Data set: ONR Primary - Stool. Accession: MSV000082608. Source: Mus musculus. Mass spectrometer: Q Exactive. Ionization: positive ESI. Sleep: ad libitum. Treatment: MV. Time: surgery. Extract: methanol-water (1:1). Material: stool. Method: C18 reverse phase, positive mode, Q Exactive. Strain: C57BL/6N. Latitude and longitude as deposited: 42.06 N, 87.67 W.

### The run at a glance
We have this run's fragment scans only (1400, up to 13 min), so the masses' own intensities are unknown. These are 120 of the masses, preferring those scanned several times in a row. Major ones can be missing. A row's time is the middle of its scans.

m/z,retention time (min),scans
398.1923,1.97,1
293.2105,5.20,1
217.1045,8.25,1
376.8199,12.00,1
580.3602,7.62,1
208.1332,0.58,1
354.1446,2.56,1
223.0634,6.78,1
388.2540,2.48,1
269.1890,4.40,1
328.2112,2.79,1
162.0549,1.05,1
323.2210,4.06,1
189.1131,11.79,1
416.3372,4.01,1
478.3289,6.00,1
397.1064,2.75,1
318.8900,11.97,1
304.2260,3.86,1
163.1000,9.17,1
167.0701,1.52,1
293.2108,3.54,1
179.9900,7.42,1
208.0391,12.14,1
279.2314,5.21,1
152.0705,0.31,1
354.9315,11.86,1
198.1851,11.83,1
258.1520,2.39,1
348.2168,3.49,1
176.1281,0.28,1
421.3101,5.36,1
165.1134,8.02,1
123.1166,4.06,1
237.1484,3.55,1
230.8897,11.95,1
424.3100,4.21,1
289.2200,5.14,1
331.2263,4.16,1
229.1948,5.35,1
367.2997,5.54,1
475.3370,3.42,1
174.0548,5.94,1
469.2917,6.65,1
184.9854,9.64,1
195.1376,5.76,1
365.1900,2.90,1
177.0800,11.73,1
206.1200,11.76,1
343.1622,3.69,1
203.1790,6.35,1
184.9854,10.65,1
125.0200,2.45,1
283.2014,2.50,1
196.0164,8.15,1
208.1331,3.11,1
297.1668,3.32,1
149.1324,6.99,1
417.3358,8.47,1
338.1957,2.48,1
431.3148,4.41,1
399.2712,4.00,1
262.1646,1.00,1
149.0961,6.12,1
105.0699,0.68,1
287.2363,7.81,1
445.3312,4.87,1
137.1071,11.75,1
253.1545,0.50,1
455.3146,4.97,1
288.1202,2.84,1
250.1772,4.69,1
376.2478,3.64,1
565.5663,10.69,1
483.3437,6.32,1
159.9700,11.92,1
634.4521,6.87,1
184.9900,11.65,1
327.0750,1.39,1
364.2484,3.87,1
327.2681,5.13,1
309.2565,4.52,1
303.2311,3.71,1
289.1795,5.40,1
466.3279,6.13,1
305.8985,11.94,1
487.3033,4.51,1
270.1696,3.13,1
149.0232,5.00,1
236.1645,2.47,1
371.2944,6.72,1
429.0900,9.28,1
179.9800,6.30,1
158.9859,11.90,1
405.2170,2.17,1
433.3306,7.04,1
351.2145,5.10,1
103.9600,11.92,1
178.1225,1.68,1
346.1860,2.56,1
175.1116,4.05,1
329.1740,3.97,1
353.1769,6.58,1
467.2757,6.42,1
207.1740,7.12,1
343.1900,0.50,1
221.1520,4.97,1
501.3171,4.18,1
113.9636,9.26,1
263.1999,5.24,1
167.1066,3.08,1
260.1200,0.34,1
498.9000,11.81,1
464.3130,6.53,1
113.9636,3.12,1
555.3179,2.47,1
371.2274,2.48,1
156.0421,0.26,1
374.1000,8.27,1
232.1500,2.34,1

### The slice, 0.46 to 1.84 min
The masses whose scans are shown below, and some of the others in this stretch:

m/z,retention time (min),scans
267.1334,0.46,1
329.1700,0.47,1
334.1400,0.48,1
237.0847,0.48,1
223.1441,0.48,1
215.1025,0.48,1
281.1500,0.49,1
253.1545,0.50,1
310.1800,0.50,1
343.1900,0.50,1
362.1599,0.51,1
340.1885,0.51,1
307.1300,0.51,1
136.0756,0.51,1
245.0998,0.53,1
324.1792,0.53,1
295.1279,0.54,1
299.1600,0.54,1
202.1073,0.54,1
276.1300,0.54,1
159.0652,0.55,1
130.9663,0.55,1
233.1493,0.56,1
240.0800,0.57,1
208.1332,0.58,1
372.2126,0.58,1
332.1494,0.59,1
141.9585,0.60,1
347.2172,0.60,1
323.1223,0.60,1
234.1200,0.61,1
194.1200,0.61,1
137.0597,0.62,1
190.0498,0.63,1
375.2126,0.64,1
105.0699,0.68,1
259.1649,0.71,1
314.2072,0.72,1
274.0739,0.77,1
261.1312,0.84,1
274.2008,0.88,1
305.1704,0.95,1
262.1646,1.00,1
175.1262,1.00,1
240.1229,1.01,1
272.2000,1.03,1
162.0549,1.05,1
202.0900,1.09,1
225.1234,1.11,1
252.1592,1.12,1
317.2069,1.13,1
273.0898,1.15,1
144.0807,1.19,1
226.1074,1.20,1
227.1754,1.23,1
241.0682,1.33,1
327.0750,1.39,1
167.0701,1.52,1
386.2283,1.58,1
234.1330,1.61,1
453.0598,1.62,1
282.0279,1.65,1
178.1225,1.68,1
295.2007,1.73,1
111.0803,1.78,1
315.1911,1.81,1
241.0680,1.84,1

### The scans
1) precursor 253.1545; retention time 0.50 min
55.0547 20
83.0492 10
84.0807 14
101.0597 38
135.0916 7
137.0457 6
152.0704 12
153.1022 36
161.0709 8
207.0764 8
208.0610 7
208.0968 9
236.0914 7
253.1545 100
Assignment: Ion formula probably C13H21N2O3+. Estimated probability 0.50.
Candidates for C13H20N2O3 [M+H]+, with the chance of each: NCCCCNC(Cc1ccc(O)cc1)C(=O)O, p=0.19 | none of these, p=0.81
Peak formulas, by exact mass: 253.1545: C13H21N2O3+ precursor | 208.0968: C11H14NO3+ | 153.1022: C8H13N2O+ | 152.0704: C8H10NO2+ | 135.0916: C8H11N2+ | 101.0597: C5H9O2+ | 84.0807: C5H10N+ | 83.0492: C5H7O+ | 55.0547: C4H7+

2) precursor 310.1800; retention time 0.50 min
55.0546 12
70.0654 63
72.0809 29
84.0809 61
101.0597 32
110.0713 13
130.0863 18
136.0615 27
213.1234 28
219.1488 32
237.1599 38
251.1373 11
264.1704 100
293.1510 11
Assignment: Fragments with one fitting formula: 136.0615 C5H6N5+, 130.0863 C6H12NO2+, 110.0713 C5H8N3+, 101.0597 C5H9O2+, 84.0809 C5H10N+, 72.0809 C4H10N+, 70.0654 C4H8N+, 55.0546 C4H7+. Often a marker: 136.0615 (protonated adenine), 84.0809 (lysine or pipecolate immonium), 70.0654 (proline immonium); isomers are possible. No formula scored well. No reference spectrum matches.

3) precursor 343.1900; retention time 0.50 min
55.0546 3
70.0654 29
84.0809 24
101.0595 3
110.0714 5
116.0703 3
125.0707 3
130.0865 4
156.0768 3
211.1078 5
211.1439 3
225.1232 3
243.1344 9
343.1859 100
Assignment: Fragments with one fitting formula: 156.0768 C6H10N3O2+, 130.0865 C6H12NO2+, 125.0707 C6H9N2O+, 116.0703 C5H10NO2+, 110.0714 C5H8N3+, 101.0595 C5H9O2+, 84.0809 C5H10N+, 70.0654 C4H8N+, 55.0546 C4H7+. Often a marker: 110.0714 (histidine immonium), 84.0809 (lysine or pipecolate immonium), 70.0654 (proline immonium); isomers are possible. No formula scored well. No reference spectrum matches.

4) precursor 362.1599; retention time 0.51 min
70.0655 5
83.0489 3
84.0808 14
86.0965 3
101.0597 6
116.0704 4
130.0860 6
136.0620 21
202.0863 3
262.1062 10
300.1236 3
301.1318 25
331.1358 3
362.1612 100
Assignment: Fragments with one fitting formula: 130.0860 C6H12NO2+, 116.0704 C5H10NO2+, 101.0597 C5H9O2+, 86.0965 C5H12N+, 84.0808 C5H10N+, 83.0489 C5H7O+, 70.0655 C4H8N+. Often a marker: 84.0808 (lysine or pipecolate immonium), 70.0655 (proline immonium); isomers are possible. No formula scored well. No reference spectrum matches.

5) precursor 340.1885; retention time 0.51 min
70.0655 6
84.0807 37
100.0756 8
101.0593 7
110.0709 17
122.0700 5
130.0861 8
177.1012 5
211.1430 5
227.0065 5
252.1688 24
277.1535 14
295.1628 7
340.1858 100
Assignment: Ion formula probably C16H26N3O5+. Estimated probability 0.83.
Peak formulas, by exact mass: 340.1858: C16H26N3O5+ precursor | 277.1535: C15H21N2O3+ | 177.1012: C10H13N2O+ | 130.0861: C6H12NO2+ | 110.0709: C5H8N3+ | 101.0593: C5H9O2+ | 100.0756: C5H10NO+ | 84.0807: C5H10N+ | 70.0655: C4H8N+

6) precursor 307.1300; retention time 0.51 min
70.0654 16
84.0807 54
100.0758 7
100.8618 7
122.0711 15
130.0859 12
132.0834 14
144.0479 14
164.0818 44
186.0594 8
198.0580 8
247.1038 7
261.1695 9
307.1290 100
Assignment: Fragments with one fitting formula: 122.0711 C6H8N3+, 100.0758 C5H10NO+, 84.0807 C5H10N+, 70.0654 C4H8N+. Often a marker: 84.0807 (lysine or pipecolate immonium), 70.0654 (proline immonium); isomers are possible. Ranked ion formulas (unconfirmed): C16H15N6O+ 0.09. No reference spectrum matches.

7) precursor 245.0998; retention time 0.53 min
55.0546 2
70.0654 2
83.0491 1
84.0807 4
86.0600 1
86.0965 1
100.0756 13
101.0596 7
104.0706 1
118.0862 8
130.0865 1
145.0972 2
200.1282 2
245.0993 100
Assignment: Fragments with one fitting formula: 104.0706 C4H10NO2+, 101.0596 C5H9O2+, 100.0756 C5H10NO+, 86.0965 C5H12N+, 86.0600 C4H8NO+, 84.0807 C5H10N+, 83.0491 C5H7O+, 70.0654 C4H8N+, 55.0546 C4H7+. Often a marker: 84.0807 (lysine or pipecolate immonium), 70.0654 (proline immonium); isomers are possible. No formula scored well. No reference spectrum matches.

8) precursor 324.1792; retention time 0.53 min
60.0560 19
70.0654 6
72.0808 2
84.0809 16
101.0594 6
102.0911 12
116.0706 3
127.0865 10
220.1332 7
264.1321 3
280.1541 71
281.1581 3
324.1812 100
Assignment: Fragments with one fitting formula: 127.0865 C6H11N2O+, 102.0911 C5H12NO+, 101.0594 C5H9O2+, 84.0809 C5H10N+, 70.0654 C4H8N+. Often a marker: 84.0809 (lysine or pipecolate immonium); isomers are possible. Ranked ion formulas (unconfirmed): C17H26NO5+ 0.17. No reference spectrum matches.

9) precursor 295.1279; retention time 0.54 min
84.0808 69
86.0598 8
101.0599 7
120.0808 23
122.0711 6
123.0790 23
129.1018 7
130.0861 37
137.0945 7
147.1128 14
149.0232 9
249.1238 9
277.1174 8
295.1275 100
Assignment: Ion C14H19N2O5+, likely [M+H]+ of C14H18N2O5; structure open. Estimated probability 0.74.
Candidates for C14H18N2O5 [M+H]+, with the chance of each: 2-[(5-amino-1-carboxypentyl)carbamoyl]benzoic acid, NCCCCC(NC(=O)c1ccccc1C(=O)O)C(=O)O, p=0.33 | 2-[[(5S)-5-amino-5-carboxypentyl]carbamoyl]benzoic acid, NC(CCCCNC(=O)c1ccccc1C(=O)O)C(=O)O, p=0.08 | none of these, p=0.59
Peak formulas, by exact mass: 295.1275: C14H19N2O5+ precursor | 277.1174: C14H17N2O4+ | 249.1238: C13H17N2O3+ | 149.0232: C8H5O3+ | 147.1128: C6H15N2O2+ | 130.0861: C6H12NO2+ | 129.1018: C6H13N2O+ | 120.0808: C8H10N+ | 101.0599: C5H9O2+ | 86.0598: C4H8NO+ | 84.0808: C5H10N+

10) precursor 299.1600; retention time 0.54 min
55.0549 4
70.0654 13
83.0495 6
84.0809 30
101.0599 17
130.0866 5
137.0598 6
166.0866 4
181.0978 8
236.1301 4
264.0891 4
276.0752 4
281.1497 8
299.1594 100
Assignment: Composition C14H23N2O5+; not identified further. This ion alone may not settle the call. Estimated probability 0.90.
Peak formulas, by exact mass: 299.1594: C14H23N2O5+ precursor | 281.1497: C14H21N2O4+ | 181.0978: C9H13N2O2+ | 166.0866: C9H12NO2+ | 137.0598: C8H9O2+ | 130.0866: C6H12NO2+ | 101.0599: C5H9O2+ | 84.0809: C5H10N+ | 83.0495: C5H7O+ | 70.0654: C4H8N+ | 55.0549: C4H7+

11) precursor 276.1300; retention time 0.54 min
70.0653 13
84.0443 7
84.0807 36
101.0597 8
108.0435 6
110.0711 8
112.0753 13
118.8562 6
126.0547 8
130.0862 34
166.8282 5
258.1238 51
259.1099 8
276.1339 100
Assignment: Fragments with one fitting formula: 130.0862 C6H12NO2+, 126.0547 C6H8NO2+, 110.0711 C5H8N3+, 101.0597 C5H9O2+, 84.0807 C5H10N+, 84.0443 C4H6NO+, 70.0653 C4H8N+. Often a marker: 110.0711 (histidine immonium), 84.0807 (lysine or pipecolate immonium), 70.0653 (proline immonium); isomers are possible. No formula scored well. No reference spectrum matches.

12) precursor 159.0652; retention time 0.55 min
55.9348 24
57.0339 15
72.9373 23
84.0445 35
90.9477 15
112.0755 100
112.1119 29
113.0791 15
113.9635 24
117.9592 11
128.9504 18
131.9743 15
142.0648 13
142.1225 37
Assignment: Ion formula probably C7H11O4+. A better scan would help confirm this. Much of the strong signal is not assigned to this ion.

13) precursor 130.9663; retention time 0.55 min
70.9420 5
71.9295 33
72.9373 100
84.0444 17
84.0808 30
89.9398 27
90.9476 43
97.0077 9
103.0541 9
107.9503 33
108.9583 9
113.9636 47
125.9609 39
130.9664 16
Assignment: Likely inorganic or metal-containing ion. Estimated probability 0.80.

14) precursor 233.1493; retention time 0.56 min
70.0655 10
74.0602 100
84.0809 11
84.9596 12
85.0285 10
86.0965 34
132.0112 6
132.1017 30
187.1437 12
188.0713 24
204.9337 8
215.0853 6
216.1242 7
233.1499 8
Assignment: Ion C10H21N2O4+, likely [M+H]+ of C10H20N2O4; structure open. Estimated probability 0.93. Likely class: Carboxylic acids and derivatives.
Peak formulas, by exact mass: 233.1499: C10H21N2O4+ precursor | 187.1437: C9H19N2O2+ | 132.1017: C6H14NO2+ | 86.0965: C5H12N+ | 85.0285: C4H5O2+ | 84.0809: C5H10N+ | 74.0602: C3H8NO+ | 70.0655: C4H8N+

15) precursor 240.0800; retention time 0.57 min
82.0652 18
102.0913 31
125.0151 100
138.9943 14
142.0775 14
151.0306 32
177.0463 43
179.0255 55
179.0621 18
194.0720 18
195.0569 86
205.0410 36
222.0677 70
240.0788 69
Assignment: Probably not a sample metabolite as such: calcium adduct ion, CaC12H17ONa+. Estimated probability 0.58.

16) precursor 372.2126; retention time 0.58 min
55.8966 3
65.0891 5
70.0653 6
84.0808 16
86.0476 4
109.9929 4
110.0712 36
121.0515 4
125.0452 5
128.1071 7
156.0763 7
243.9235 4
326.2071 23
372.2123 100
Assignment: Composition C17H30N3O6+; not identified further. A better scan would help confirm this. Estimated probability 0.92.
Peak formulas, by exact mass: 372.2123: C17H30N3O6+ precursor | 326.2071: C16H28N3O4+ | 156.0763: C6H10N3O2+ | 128.1071: C7H14NO+ | 125.0452: C3H9O5+ | 121.0515: C7H7NO+• | 110.0712: C5H8N3+ | 84.0808: C5H10N+ | 70.0653: C4H8N+

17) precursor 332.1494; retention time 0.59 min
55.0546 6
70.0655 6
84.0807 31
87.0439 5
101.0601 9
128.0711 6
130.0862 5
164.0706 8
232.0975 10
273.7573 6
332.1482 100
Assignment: Ion formula probably C18H22NO5+. A better scan would help confirm this. Estimated probability 0.78.
Peak formulas, by exact mass: 332.1482: C18H22NO5+ precursor | 232.0975: C13H14NO3+ | 164.0706: C9H10NO2+ | 130.0862: C6H12NO2+ | 128.0711: C6H10NO2+ | 101.0601: C5H9O2+ | 87.0439: C4H7O2+ | 84.0807: C5H10N+ | 70.0655: C4H8N+ | 55.0546: C4H7+

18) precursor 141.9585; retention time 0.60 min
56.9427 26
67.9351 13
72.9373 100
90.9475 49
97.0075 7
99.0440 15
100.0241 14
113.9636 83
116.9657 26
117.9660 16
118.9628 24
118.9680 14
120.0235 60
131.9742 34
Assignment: Likely inorganic or metal-containing ion. Estimated probability 0.80.

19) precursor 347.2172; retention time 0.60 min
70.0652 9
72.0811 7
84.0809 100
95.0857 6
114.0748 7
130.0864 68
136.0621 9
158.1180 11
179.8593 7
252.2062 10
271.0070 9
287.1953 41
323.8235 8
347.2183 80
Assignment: Ion C16H31N2O6+, likely [M+H]+ of C16H30N2O6; structure open. Estimated probability 0.70. Likely class: Carboxylic acids and derivatives.
Peak formulas, by exact mass: 347.2183: C16H31N2O6+ precursor | 287.1953: C14H27N2O4+ | 158.1180: C8H16NO2+ | 130.0864: C6H12NO2+ | 95.0857: C7H11+ | 84.0809: C5H10N+ | 72.0811: C4H10N+ | 70.0652: C4H8N+

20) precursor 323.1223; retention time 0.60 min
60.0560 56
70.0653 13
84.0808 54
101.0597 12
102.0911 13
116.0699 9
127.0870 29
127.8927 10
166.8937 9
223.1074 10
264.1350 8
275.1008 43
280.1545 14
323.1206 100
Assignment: Fragments with one fitting formula: 127.0870 C6H11N2O+, 116.0699 C5H10NO2+, 102.0911 C5H12NO+, 101.0597 C5H9O2+, 84.0808 C5H10N+, 70.0653 C4H8N+. Often a marker: 84.0808 (lysine or pipecolate immonium), 70.0653 (proline immonium); isomers are possible. No formula scored well. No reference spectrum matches.

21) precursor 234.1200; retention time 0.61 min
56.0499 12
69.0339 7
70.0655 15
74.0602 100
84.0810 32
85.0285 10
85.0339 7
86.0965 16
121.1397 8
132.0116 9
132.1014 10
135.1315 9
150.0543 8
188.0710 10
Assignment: Fragments with one fitting formula: 86.0965 C5H12N+, 85.0285 C4H5O2+, 84.0810 C5H10N+, 74.0602 C3H8NO+, 70.0655 C4H8N+, 69.0339 C4H5O+, 56.0499 C3H6N+. Often a marker: 86.0965 (leucine or isoleucine immonium), 84.0810 (lysine or pipecolate immonium); isomers are possible. No formula scored well. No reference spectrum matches.

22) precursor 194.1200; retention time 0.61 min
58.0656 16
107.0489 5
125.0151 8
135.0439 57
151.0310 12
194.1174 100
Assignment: Ion C11H16NO2+, likely [M+H]+ of C11H15NO2; structure open. Estimated probability 0.83.
Candidates for C11H15NO2 [M+H]+, with the chance of each: Butyl 4-aminobenzoate, CCCCOC(=O)c1ccc(N)cc1, p=0.19 | pentyl pyridine-4-carboxylate, CCCCCOC(=O)c1ccncc1, p=0.04 | none of these, p=0.77
Peak formulas, by exact mass: 194.1174: C11H16NO2+ precursor | 135.0439: C8H7O2+ | 107.0489: C7H7O+ | 58.0656: C3H8N+

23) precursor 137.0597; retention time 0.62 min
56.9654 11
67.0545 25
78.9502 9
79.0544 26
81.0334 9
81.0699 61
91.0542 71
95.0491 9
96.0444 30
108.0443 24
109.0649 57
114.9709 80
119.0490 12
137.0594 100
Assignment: Composition C8H9O2+; not identified further. Estimated probability 1.00.
Candidates for C8H8O2 [M+H]+, with the chance of each: Phenylacetic acid, O=C(O)Cc1ccccc1, p=0.13 | 5-[(E)-but-2-enylidene]furan-2-one, CC=CC=C1C=CC(=O)O1, p=0.03 | none of these, p=0.84
Peak formulas, by exact mass: 137.0594: C8H9O2+ precursor | 119.0490: C8H7O+ | 109.0649: C7H9O+ | 95.0491: C6H7O+ | 91.0542: C7H7+ | 81.0699: C6H9+ | 81.0334: C5H5O+ | 79.0544: C6H7+ | 67.0545: C5H7+

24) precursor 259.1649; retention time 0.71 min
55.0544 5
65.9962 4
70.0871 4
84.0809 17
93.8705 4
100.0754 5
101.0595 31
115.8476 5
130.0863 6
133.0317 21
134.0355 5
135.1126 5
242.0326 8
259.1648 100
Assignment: Ion C12H23N2O4+, likely [M+H]+ of C12H22N2O4; structure open. Estimated probability 0.74. Likely class: Carboxylic acids and derivatives.
Candidates for C12H22N2O4 [M+H]+, with the chance of each: N6-Cyclopentyloxycarbon-yl-lysine (Cyc), NC(CCCCNC(=O)OC1CCCC1)C(=O)O, p=0.10 | 4-[(2-piperidin-4-yloxyacetyl)amino]pentanoic acid, CC(CCC(=O)O)NC(=O)COC1CCNCC1, p=0.04 | methyl 4-[1-(2-aminoacetyl)piperidin-3-yl]oxybutanoate, COC(=O)CCCOC1CCCN(C(=O)CN)C1, p=0.03 | none of these, p=0.83
Peak formulas, by exact mass: 259.1648: C12H23N2O4+ precursor | 135.1126: C5H15N2O2+ | 130.0863: C6H12NO2+ | 101.0595: C5H9O2+ | 100.0754: C5H10NO+ | 84.0809: C5H10N+ | 55.0544: C4H7+

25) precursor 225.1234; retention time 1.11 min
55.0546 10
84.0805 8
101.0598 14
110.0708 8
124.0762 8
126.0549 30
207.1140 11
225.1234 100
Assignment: Ion C11H17N2O3+, likely [M+H]+ of C11H16N2O3; structure open. Estimated probability 0.80.
Peak formulas, by exact mass: 225.1234: C11H17N2O3+ precursor | 126.0549: C6H8NO2+ | 124.0762: C7H10NO+ | 101.0598: C5H9O2+ | 84.0805: C5H10N+ | 55.0546: C4H7+

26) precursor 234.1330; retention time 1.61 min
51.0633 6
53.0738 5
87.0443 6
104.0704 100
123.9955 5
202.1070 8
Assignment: Ion C10H20NO5+, likely [M+H]+ of C10H19NO5; structure open. Estimated probability 0.94. Likely class: Carboxylic acids and derivatives.
Candidates for C10H19NO5 [M+H]+, with the chance of each: Hopantenic acid, CC(C)(CO)C(O)C(=O)NCCCC(=O)O, p=0.21 | none of these, p=0.79
Peak formulas, by exact mass: 202.1070: C9H16NO4+ | 104.0704: C4H10NO2+ | 87.0443: C4H7O2+

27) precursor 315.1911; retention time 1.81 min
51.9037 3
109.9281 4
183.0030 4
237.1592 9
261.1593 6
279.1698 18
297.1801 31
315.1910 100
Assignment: Composition C15H27N2O5+; not identified further. Estimated probability 0.99.
Peak formulas, by exact mass: 315.1910: C15H27N2O5+ precursor | 297.1801: C15H25N2O4+ | 279.1698: C15H23N2O3+ | 261.1593: C15H21N2O2+ | 237.1592: C13H21N2O2+

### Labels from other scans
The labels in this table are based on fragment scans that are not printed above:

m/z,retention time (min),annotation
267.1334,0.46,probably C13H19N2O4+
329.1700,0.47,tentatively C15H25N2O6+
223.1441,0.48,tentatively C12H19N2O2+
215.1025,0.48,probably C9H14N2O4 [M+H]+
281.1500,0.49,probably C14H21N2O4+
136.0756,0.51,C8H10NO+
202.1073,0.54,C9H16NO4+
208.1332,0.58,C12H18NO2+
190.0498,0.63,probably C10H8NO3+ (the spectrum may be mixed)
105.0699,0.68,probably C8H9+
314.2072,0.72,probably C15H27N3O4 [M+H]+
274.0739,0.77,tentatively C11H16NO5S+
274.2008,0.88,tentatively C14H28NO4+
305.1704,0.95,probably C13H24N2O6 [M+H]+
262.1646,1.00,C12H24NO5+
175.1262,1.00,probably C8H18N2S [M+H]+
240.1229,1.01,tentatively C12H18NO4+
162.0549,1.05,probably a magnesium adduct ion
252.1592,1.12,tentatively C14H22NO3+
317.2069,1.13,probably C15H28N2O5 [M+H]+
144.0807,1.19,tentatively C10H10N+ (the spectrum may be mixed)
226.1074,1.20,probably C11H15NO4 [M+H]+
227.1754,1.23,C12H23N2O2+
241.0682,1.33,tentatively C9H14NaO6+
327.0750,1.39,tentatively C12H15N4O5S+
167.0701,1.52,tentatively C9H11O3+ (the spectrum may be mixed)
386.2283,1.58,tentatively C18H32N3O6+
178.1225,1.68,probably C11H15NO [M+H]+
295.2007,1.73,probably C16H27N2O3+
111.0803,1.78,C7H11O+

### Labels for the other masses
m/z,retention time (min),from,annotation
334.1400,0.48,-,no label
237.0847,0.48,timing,probably [M+Na]+ of the molecule that gives 215.1025 (C9H14N2O4)
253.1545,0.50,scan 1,tentatively C13H21N2O3+
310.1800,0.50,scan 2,no label
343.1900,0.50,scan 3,no label
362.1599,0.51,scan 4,no label
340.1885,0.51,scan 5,tentatively C16H26N3O5+
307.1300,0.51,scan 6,no label
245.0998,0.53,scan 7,no label
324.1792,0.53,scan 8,no label
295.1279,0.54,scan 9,probably C14H18N2O5 [M+H]+
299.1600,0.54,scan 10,probably C14H23N2O5+
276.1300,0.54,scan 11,no label
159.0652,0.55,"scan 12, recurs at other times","tentatively C7H11O4+ (the spectrum may be mixed) (perhaps background, or a peak's tail)"
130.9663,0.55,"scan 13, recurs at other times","probably an inorganic or metal-containing ion (perhaps background, or a peak's tail)"
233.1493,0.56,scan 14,probably C10H20N2O4 [M+H]+
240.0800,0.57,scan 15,probably a calcium adduct ion
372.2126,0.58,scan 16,probably C17H30N3O6+
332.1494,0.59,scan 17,tentatively C18H22NO5+
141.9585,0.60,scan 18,probably an inorganic or metal-containing ion
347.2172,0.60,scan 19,probably C16H30N2O6 [M+H]+
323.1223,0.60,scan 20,no label
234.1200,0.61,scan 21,no label
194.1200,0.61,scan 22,probably C11H15NO2 [M+H]+
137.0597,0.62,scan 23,C8H9O2+
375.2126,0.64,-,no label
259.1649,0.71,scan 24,probably C12H22N2O4 [M+H]+
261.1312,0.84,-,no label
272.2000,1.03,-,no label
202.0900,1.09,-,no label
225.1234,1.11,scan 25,probably C11H16N2O3 [M+H]+
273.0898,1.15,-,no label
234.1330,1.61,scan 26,probably C10H19NO5 [M+H]+
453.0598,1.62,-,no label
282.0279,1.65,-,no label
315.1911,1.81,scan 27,C15H27N2O5+
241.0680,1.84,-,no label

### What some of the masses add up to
- At 0.48 min, 2 masses probably come from one molecule, C9H14N2O4: 215.1025 [M+H]+ and 237.0847 [M+Na]+.